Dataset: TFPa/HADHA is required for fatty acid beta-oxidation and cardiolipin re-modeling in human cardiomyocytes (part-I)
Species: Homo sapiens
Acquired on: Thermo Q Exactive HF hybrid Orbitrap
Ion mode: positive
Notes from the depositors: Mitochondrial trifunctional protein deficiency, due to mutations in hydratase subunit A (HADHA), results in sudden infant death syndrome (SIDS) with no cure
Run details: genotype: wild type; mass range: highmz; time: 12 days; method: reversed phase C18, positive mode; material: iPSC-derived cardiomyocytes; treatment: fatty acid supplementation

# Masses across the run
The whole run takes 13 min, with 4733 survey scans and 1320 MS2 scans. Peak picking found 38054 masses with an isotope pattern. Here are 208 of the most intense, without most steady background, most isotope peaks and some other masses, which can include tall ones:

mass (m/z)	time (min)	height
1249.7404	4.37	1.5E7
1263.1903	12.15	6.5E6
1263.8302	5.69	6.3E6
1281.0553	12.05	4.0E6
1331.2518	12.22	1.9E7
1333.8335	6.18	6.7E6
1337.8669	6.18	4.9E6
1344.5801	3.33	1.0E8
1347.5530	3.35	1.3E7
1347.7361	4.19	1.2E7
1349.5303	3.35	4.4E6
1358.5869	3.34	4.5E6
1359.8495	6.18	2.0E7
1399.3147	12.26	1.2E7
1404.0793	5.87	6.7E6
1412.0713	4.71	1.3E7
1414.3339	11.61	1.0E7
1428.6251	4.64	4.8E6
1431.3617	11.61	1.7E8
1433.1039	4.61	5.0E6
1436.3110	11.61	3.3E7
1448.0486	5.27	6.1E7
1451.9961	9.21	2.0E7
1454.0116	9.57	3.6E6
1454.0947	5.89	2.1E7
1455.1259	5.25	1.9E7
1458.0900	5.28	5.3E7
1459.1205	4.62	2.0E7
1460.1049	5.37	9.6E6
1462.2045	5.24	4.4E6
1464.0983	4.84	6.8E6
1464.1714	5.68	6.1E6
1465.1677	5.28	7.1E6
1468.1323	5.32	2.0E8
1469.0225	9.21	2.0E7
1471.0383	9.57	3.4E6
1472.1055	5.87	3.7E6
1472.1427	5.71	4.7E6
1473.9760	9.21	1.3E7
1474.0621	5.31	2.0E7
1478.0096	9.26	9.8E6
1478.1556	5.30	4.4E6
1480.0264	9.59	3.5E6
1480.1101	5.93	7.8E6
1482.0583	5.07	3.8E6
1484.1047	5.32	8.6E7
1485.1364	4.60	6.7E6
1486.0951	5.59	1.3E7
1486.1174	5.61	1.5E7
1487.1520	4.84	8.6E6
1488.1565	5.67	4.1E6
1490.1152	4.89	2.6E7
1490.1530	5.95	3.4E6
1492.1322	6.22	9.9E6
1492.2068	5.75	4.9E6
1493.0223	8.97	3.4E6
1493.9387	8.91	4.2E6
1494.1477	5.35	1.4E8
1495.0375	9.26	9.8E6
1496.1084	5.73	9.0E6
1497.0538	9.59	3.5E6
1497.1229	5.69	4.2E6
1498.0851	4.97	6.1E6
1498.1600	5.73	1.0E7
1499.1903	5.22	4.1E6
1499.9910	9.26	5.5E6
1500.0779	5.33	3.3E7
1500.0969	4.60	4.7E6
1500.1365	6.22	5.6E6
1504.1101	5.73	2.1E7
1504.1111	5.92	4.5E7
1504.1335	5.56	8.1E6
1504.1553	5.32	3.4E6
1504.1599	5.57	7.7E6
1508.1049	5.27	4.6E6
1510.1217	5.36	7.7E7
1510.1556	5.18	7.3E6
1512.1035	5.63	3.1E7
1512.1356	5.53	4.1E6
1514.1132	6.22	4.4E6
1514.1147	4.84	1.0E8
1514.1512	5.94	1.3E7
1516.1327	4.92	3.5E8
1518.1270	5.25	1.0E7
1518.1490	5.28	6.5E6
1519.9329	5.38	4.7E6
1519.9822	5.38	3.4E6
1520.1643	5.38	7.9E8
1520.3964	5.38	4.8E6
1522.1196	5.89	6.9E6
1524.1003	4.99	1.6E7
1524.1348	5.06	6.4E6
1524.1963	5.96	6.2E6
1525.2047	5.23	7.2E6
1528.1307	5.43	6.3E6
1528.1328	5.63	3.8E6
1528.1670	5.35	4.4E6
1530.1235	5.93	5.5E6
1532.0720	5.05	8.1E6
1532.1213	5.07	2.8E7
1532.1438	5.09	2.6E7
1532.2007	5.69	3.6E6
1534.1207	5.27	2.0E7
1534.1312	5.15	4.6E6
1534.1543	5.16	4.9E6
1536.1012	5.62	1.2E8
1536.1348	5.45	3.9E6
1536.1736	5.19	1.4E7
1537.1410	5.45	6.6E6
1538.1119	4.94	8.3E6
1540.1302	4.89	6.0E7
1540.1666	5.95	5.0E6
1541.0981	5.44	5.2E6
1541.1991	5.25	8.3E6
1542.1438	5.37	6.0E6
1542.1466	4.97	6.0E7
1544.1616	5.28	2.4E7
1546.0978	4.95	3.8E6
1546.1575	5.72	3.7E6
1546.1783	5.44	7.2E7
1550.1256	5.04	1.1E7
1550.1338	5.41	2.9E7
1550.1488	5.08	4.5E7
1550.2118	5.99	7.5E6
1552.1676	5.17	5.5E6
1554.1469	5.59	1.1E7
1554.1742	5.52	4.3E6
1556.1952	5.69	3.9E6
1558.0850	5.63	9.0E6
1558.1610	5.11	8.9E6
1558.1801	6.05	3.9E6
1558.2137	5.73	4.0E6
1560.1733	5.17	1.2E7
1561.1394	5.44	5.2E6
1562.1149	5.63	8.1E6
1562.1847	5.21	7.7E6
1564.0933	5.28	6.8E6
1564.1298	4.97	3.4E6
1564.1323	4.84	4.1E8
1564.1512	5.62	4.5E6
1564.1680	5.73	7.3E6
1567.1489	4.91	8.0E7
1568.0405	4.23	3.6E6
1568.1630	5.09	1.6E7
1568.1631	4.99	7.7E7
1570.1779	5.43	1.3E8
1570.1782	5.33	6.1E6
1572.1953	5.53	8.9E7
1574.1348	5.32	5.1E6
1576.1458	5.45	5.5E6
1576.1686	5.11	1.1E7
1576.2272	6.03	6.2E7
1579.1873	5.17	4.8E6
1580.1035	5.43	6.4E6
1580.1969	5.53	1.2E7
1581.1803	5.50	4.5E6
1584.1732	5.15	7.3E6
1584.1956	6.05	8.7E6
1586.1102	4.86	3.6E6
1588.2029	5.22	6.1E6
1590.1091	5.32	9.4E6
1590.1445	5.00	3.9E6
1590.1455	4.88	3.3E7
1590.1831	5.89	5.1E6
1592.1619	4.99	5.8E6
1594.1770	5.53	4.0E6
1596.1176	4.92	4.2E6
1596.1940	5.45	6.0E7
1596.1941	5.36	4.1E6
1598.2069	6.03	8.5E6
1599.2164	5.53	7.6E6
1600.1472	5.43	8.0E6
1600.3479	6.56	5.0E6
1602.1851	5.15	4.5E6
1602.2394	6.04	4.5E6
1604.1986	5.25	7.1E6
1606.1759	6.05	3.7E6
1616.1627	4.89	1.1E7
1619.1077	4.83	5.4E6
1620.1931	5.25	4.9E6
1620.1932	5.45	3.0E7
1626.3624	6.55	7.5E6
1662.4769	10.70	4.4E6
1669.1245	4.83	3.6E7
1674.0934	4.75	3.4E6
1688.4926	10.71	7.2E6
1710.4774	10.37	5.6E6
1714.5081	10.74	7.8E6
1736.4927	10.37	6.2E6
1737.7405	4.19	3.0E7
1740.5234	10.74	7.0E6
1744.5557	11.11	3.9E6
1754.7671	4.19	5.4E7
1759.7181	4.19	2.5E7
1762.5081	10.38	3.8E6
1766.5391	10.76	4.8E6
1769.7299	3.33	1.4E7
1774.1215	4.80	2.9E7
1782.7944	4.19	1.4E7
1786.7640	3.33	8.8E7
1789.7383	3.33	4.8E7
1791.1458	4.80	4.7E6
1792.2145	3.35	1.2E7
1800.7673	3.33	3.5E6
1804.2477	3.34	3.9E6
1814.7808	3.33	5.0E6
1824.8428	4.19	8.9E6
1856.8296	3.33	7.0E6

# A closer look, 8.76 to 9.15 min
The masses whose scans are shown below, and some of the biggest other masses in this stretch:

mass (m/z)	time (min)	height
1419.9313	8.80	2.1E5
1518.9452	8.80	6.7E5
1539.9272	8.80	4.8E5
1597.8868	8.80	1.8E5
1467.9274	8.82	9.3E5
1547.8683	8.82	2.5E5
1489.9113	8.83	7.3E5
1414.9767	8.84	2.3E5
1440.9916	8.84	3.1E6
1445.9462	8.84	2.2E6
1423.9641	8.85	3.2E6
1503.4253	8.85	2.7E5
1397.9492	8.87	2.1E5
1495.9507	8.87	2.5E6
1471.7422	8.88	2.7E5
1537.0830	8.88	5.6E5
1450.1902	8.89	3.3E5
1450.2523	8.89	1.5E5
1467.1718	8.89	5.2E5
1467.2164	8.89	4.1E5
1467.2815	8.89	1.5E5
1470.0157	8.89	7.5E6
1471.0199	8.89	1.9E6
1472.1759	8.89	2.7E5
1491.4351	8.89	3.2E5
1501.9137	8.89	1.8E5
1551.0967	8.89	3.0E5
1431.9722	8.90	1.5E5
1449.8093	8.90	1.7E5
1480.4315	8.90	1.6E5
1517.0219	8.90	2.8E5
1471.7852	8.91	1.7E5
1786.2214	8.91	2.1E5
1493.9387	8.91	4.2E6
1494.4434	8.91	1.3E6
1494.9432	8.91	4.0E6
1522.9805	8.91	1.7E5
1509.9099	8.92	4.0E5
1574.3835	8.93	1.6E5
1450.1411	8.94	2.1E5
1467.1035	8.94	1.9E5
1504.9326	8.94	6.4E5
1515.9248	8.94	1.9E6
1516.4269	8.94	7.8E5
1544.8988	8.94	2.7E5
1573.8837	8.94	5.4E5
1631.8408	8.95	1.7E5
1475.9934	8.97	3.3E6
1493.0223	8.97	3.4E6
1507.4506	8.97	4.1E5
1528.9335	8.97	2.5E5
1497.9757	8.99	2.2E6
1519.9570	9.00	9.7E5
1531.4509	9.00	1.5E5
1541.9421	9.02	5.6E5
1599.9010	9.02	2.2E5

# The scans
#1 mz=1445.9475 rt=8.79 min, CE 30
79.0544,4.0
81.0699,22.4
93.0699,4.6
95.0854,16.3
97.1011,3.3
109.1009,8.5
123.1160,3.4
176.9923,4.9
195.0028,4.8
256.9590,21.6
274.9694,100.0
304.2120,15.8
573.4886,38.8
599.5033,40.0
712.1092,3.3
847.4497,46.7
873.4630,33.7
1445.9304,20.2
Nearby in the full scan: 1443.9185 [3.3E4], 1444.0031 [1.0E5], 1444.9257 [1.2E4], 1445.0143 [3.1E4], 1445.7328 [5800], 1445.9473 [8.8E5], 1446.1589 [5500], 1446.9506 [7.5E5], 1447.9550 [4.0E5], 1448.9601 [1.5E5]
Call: C79H140NaO17P2+; most likely C79H140O17P2 as [M+Na]+. No structure assigned.

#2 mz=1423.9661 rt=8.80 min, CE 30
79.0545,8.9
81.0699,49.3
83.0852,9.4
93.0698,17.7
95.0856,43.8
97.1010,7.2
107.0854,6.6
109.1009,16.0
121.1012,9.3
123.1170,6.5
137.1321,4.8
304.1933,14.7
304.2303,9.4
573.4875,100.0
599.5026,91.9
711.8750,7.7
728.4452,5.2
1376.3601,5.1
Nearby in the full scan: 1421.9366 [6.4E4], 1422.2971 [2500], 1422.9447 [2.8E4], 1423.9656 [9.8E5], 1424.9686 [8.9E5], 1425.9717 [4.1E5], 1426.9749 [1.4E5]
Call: Comes out with scan 1, and the two masses fit one molecule, C79H140O17P2, as [M+Na]+ there and [M+H]+ here. So this ion is probably C79H141O17P2+.

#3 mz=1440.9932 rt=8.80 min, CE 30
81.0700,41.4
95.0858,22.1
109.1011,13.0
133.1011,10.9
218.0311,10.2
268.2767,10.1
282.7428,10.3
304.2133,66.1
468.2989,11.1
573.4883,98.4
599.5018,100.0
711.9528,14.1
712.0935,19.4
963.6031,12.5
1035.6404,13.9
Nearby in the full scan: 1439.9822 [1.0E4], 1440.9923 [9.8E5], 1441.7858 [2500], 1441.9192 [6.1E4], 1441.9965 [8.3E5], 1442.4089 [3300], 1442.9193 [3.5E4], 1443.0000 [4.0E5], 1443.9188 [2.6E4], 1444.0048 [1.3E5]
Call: Elutes with scan 1, and the two masses fit one molecule, C79H140O17P2, as [M+Na]+ there and [M+NH4]+ here. So this ion is probably C79H144NO17P2+.

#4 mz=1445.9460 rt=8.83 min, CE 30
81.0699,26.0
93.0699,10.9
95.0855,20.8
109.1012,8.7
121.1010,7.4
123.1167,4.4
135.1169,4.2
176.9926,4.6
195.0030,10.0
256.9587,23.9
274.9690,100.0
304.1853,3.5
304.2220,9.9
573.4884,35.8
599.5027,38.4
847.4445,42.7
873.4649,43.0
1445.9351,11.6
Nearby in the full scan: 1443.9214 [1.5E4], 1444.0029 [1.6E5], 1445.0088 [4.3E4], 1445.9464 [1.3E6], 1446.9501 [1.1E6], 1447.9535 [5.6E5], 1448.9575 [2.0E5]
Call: C79H140NaO17P2+; most likely C79H140O17P2 as [M+Na]+. No structure assigned. Class: Glycerophospholipids.
Peak assignments:
81.0699 C6H9+
93.0699 C7H9+
95.0855 C7H11+
109.1012 C8H13+
121.1010 C9H13+
123.1167 C9H15+
135.1169 C10H15+
176.9926 C3H7NaO5P+
195.0030 C3H9NaO6P+
256.9587 C3H8NaO8P2+
274.9690 C3H10NaO9P2+
1445.9351 C79H140NaO17P2+ precursor

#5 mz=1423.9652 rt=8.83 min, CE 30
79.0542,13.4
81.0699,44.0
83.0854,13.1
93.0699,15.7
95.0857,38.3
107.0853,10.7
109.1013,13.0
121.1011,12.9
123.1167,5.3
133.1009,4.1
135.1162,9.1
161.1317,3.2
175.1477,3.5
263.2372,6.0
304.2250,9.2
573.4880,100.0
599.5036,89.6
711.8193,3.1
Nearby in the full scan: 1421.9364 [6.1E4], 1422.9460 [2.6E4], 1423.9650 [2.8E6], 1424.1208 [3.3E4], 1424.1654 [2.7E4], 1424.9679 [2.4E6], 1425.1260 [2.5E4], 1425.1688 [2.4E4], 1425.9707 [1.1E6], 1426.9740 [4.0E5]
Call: Elutes with scan 1, and the two masses fit one molecule, C79H140O17P2, as [M+Na]+ there and [M+H]+ here. That would make the ion C79H141O17P2+.

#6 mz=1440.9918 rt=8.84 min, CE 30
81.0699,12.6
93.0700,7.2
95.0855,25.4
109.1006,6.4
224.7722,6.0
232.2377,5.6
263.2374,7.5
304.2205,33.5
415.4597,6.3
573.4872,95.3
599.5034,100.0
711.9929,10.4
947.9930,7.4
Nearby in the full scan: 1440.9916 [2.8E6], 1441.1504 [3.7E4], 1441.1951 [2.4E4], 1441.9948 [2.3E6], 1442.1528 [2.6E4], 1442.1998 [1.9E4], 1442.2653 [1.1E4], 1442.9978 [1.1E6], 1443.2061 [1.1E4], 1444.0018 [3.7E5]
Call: Comes out with scan 1, and together they fit one molecule, C79H140O17P2, as [M+Na]+ there and [M+NH4]+ here. That would make the ion C79H144NO17P2+.

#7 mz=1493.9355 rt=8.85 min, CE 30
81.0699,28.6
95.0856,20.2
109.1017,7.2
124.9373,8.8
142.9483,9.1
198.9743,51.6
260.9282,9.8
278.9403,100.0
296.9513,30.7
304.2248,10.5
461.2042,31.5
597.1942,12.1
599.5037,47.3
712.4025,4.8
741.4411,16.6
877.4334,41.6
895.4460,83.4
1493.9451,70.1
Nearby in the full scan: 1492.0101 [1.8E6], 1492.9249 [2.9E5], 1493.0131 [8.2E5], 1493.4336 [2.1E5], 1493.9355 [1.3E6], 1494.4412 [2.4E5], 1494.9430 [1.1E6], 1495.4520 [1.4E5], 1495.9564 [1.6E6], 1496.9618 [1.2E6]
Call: Low-mass fragments fit 109.1017 C8H13+, 95.0856 C7H11+, 81.0699 C6H9+.

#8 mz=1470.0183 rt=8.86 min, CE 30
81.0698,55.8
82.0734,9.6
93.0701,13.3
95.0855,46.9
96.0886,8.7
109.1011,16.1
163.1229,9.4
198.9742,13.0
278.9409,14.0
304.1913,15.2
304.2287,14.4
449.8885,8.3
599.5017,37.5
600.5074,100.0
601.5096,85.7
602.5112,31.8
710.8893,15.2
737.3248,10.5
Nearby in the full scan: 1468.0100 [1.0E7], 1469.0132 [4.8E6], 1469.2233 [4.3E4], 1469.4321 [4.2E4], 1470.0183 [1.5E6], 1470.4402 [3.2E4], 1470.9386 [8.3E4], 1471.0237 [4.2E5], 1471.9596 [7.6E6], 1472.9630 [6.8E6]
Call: Low-mass fragments fit 163.1229 C10H15N2+, 109.1011 C8H13+, 95.0855 C7H11+, 93.0701 C7H9+, 81.0698 C6H9+.

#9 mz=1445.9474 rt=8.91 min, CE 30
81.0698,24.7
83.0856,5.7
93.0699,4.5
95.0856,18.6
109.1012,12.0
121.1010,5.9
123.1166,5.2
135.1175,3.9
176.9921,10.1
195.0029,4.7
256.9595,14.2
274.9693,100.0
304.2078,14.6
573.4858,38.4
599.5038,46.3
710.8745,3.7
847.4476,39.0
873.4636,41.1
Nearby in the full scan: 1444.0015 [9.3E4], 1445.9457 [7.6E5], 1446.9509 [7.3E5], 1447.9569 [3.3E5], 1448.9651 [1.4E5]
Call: C79H140NaO17P2+; most likely C79H140O17P2 as [M+Na]+. No structure assigned. Class: Glycerophospholipids.
Peak assignments:
81.0698 C6H9+
83.0856 C6H11+
93.0699 C7H9+
95.0856 C7H11+
109.1012 C8H13+
121.1010 C9H13+
123.1166 C9H15+
176.9921 C3H7NaO5P+
195.0029 C3H9NaO6P+
256.9595 C3H8NaO8P2+
274.9693 C3H10NaO9P2+

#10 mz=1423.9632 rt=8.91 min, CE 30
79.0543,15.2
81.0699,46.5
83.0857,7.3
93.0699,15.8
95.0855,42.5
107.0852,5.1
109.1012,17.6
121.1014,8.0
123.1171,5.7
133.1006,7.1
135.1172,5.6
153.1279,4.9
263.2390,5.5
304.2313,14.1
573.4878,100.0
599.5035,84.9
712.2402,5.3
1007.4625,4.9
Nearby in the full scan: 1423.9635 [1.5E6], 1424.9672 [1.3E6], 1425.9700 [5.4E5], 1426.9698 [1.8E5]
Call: Comes out with scan 1, and the two masses fit one molecule, C79H140O17P2, as [M+Na]+ there and [M+H]+ here. The ion is then C79H141O17P2+.

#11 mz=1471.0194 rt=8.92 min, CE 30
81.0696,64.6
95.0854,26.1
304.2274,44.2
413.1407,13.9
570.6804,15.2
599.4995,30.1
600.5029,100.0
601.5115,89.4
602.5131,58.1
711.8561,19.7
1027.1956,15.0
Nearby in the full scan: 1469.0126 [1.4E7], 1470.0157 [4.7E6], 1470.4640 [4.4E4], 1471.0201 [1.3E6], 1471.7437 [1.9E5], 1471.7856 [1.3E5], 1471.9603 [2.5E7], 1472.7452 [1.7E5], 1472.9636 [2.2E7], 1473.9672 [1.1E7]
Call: Low-mass fragments fit 95.0854 C7H11+, 81.0696 C6H9+.

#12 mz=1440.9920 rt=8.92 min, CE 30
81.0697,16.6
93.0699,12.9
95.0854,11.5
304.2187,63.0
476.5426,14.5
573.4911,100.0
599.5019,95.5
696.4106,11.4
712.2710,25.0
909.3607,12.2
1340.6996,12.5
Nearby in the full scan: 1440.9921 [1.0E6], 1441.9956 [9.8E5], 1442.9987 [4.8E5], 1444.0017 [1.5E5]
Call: Appears at about the same time as scan 1, and together they fit one molecule, C79H140O17P2, as [M+Na]+ there and [M+NH4]+ here. So this ion is probably C79H144NO17P2+.

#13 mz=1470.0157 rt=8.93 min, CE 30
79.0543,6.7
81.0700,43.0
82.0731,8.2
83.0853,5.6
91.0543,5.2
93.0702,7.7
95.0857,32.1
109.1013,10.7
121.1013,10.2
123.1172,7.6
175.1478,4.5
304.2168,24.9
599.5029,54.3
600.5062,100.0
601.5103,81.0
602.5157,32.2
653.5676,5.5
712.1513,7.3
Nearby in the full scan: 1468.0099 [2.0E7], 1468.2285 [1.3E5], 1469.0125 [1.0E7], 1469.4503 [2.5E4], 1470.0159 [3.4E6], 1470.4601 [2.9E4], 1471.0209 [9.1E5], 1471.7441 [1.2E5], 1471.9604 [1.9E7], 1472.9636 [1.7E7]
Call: Low-mass fragments fit 123.1172 C9H15+, 121.1013 C9H13+, 109.1013 C8H13+, 95.0857 C7H11+, 93.0702 C7H9+, 91.0543 C7H7+, 83.0853 C6H11+, 81.0700 C6H9+, 79.0543 C6H7+.

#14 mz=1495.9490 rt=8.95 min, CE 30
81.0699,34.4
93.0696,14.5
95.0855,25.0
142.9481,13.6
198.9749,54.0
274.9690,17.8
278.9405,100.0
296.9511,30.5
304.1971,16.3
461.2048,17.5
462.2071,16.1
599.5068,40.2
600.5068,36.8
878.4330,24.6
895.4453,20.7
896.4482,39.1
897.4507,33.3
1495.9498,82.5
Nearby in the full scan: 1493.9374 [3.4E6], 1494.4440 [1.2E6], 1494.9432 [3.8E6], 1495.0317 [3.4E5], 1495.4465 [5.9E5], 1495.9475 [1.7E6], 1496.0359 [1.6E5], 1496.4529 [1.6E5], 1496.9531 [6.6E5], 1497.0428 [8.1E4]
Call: Low-mass fragments fit 95.0855 C7H11+, 93.0696 C7H9+, 81.0699 C6H9+.

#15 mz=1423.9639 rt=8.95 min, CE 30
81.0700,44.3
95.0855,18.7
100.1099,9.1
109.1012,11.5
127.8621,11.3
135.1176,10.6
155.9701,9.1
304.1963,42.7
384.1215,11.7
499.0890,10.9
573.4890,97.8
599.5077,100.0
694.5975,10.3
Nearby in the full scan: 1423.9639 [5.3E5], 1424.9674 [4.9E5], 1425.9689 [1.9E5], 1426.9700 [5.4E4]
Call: Appears at about the same time as scan 1, and the two masses fit one molecule, C79H140O17P2, as [M+Na]+ there and [M+H]+ here. So this ion is probably C79H141O17P2+.

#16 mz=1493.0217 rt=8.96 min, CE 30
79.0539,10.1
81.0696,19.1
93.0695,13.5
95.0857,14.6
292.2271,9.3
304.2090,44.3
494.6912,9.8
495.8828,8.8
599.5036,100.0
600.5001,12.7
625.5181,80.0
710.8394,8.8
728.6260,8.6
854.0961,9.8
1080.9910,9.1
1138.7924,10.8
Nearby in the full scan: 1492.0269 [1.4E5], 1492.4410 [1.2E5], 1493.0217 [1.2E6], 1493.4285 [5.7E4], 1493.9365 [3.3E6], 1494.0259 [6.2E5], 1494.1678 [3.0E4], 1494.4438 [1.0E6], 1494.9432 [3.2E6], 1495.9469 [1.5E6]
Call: Ion formula probably C83H148NO17P2+. Some main peaks are unassigned, so the spectrum may be mixed.

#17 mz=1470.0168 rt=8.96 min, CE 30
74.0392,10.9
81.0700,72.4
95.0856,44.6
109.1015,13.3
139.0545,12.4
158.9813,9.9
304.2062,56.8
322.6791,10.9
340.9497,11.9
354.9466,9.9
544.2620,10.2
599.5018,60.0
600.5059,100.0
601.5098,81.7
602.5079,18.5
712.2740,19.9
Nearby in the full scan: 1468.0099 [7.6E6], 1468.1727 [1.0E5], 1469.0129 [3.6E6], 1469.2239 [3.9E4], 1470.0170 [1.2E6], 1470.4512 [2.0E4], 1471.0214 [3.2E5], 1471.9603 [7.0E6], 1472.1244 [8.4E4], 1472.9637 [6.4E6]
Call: Low-mass fragments fit 109.1015 C8H13+, 95.0856 C7H11+, 81.0700 C6H9+.

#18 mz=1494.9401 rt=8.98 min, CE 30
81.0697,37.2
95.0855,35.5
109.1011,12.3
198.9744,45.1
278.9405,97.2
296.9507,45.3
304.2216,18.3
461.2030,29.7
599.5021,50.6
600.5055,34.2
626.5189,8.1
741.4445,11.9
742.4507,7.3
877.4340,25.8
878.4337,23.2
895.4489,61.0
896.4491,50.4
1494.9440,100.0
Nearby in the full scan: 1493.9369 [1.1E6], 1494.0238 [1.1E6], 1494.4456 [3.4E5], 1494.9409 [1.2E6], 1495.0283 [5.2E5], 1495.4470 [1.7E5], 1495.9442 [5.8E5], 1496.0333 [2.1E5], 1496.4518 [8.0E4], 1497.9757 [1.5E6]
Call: Low-mass fragments fit 109.1011 C8H13+, 95.0855 C7H11+, 81.0697 C6H9+.

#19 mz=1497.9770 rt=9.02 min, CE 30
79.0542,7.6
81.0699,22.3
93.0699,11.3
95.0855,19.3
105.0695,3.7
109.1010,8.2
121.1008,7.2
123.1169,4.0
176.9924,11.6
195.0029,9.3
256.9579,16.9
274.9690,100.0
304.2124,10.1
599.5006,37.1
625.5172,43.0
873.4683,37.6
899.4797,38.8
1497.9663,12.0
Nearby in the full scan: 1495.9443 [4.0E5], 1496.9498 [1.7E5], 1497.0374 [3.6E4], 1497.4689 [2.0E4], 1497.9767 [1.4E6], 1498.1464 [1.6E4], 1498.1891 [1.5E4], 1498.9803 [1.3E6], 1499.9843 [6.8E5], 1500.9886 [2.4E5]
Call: Comes out with scan 16, and the two masses fit one molecule, C83H144O17P2, as [M+NH4]+ there and [M+Na]+ here. So this ion is probably C83H144NaO17P2+.
Peak assignments:
79.0542 C6H7+
81.0699 C6H9+
93.0699 C7H9+
95.0855 C7H11+
109.1010 C8H13+
121.1008 C9H13+
176.9924 C3H7NaO5P+
195.0029 C3H9NaO6P+
256.9579 C3H8NaO8P2+
274.9690 C3H10NaO9P2+
1497.9663 C83H144NaO17P2+ precursor

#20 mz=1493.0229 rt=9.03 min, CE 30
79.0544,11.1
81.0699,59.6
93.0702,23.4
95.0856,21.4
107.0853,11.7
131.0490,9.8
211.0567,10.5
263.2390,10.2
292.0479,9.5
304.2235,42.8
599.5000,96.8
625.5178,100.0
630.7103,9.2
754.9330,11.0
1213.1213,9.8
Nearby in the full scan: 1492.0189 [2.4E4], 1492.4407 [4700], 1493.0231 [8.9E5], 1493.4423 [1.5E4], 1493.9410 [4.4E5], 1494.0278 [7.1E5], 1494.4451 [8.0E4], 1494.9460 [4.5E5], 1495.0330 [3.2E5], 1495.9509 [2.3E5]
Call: Appears at about the same time as scan 19, and together they fit one molecule, C83H144O17P2, as [M+Na]+ there and [M+NH4]+ here. So this ion is probably C83H148NO17P2+.

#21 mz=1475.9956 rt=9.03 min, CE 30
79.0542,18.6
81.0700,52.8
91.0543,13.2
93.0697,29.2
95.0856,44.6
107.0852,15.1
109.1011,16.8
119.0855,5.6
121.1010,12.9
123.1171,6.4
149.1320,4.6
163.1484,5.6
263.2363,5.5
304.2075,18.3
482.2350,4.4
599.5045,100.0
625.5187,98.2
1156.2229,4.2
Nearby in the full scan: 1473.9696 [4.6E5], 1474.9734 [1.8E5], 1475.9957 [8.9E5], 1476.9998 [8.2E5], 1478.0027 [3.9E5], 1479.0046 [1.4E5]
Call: Appears at about the same time as scan 19, and together they fit one molecule, C83H144O17P2, as [M+Na]+ there and [M+H]+ here. That would make the ion C83H145O17P2+.
Peak assignments:
79.0542 C6H7+
81.0700 C6H9+
91.0543 C7H7+
93.0697 C7H9+
95.0856 C7H11+
107.0852 C8H11+
109.1011 C8H13+
119.0855 C9H11+
121.1010 C9H13+
123.1171 C9H15+
149.1320 C11H17+
163.1484 C12H19+
263.2363 C18H31O+

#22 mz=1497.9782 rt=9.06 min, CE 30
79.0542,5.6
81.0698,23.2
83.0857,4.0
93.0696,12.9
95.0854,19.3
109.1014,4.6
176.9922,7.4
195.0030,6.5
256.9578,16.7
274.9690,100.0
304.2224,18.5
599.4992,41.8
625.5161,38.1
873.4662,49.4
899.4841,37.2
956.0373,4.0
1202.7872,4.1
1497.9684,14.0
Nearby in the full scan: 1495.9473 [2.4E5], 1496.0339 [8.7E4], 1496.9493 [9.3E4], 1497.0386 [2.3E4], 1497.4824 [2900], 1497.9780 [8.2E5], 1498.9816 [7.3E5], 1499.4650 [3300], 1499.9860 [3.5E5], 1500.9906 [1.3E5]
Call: Comes out with scan 16, and together they fit one molecule, C83H144O17P2, as [M+NH4]+ there and [M+Na]+ here. The ion is then C83H144NaO17P2+.

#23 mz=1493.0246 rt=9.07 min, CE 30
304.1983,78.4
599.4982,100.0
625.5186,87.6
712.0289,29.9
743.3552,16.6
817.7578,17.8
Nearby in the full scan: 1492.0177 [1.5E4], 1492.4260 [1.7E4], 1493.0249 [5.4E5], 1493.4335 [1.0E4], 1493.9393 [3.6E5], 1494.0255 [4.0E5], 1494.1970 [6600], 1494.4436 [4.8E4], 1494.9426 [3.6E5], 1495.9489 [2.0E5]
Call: Elutes with scan 19, and the two masses fit one molecule, C83H144O17P2, as [M+Na]+ there and [M+NH4]+ here. So this ion is probably C83H148NO17P2+.

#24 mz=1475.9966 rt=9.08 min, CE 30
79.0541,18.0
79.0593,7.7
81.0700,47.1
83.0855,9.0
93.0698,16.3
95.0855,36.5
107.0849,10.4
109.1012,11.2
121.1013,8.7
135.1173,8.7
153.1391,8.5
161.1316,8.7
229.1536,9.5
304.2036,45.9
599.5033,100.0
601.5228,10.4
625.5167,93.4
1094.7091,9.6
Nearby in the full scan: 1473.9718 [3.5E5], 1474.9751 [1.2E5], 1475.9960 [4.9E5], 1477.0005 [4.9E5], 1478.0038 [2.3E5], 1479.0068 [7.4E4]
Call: Appears at about the same time as scan 19, and together they fit one molecule, C83H144O17P2, as [M+Na]+ there and [M+H]+ here. So this ion is probably C83H145O17P2+.

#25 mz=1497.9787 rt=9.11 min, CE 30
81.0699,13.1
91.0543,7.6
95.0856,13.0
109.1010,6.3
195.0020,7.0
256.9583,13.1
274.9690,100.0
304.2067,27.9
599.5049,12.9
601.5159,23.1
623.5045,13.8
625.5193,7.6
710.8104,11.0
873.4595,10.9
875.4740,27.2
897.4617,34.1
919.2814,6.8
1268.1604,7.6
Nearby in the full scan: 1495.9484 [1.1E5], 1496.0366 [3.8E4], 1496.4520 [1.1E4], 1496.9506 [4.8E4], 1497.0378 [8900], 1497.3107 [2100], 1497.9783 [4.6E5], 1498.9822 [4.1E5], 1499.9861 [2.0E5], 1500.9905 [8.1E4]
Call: Appears at about the same time as scan 16, and the two masses fit one molecule, C83H144O17P2, as [M+NH4]+ there and [M+Na]+ here. That would make the ion C83H144NaO17P2+.
Peak assignments:
81.0699 C6H9+
91.0543 C7H7+
95.0856 C7H11+
109.1010 C8H13+
195.0020 C3H9NaO6P+
256.9583 C3H8NaO8P2+
274.9690 C3H10NaO9P2+

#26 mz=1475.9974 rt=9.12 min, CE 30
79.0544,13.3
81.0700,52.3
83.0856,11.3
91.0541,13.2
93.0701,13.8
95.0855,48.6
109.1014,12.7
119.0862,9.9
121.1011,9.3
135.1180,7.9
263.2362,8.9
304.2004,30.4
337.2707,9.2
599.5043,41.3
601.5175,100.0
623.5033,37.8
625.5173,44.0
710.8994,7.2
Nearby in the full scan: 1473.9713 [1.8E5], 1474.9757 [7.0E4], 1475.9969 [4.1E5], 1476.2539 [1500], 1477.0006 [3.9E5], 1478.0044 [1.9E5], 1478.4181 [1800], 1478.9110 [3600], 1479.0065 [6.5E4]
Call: Appears at about the same time as scan 19, and the two masses fit one molecule, C83H144O17P2, as [M+Na]+ there and [M+H]+ here. The ion is then C83H145O17P2+.

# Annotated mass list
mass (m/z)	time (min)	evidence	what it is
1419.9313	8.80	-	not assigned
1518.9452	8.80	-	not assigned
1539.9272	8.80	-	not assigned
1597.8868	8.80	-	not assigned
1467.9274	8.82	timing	probably [M+2Na-H]+ of the molecule that gives 1445.9462 (C79H140O17P2)
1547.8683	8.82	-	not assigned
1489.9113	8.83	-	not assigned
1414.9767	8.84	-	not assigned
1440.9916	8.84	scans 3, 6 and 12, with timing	probably [M+NH4]+ of the molecule that gives 1445.9462 (C79H140O17P2)
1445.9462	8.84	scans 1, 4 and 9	probably C79H140O17P2 [M+Na]+
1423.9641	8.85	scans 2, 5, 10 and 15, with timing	probably [M+H]+ of the molecule that gives 1445.9462 (C79H140O17P2)
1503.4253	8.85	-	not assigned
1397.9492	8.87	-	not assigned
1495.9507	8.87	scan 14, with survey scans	probably an isotope peak of 1493.9387
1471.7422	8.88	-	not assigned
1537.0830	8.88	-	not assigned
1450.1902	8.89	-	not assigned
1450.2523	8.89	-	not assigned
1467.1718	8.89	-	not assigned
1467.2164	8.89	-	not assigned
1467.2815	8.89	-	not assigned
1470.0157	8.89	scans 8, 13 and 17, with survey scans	probably an isotope peak of 1467.0065
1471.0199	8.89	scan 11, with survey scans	probably an isotope peak of 1467.0065
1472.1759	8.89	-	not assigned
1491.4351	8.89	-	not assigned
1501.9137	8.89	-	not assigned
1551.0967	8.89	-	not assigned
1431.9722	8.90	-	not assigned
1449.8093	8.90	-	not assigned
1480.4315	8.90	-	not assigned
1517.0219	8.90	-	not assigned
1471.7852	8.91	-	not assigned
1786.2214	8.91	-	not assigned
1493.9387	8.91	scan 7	not assigned
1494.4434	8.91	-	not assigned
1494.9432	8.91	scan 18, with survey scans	probably an isotope peak of 1493.9387
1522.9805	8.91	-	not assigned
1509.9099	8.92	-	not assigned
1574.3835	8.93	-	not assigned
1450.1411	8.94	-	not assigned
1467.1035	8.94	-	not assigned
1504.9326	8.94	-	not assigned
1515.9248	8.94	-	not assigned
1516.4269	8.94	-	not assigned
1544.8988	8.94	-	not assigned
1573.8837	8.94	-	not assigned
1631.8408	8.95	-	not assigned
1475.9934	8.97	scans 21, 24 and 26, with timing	probably [M+H]+ of the molecule that gives 1497.9757 (C83H144O17P2)
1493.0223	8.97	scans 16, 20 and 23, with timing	probably [M+NH4]+ of the molecule that gives 1497.9757 (C83H144O17P2)
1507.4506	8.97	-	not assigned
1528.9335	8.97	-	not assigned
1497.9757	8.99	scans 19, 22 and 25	probably C83H144O17P2 [M+Na]+
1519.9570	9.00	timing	probably [M+2Na-H]+ of the molecule that gives 1497.9757 (C83H144O17P2)
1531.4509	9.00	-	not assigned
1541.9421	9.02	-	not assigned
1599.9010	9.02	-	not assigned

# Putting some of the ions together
- At 8.84 min, 4 masses probably come from one molecule, C79H140O17P2: 1445.9462 [M+Na]+, 1423.9641 [M+H]+, 1440.9916 [M+NH4]+ and 1467.9274 [M+2Na-H]+.
- At 8.99 min, 4 masses probably come from one molecule, C83H144O17P2: 1497.9757 [M+Na]+, 1475.9934 [M+H]+, 1493.0223 [M+NH4]+ and 1519.9570 [M+2Na-H]+.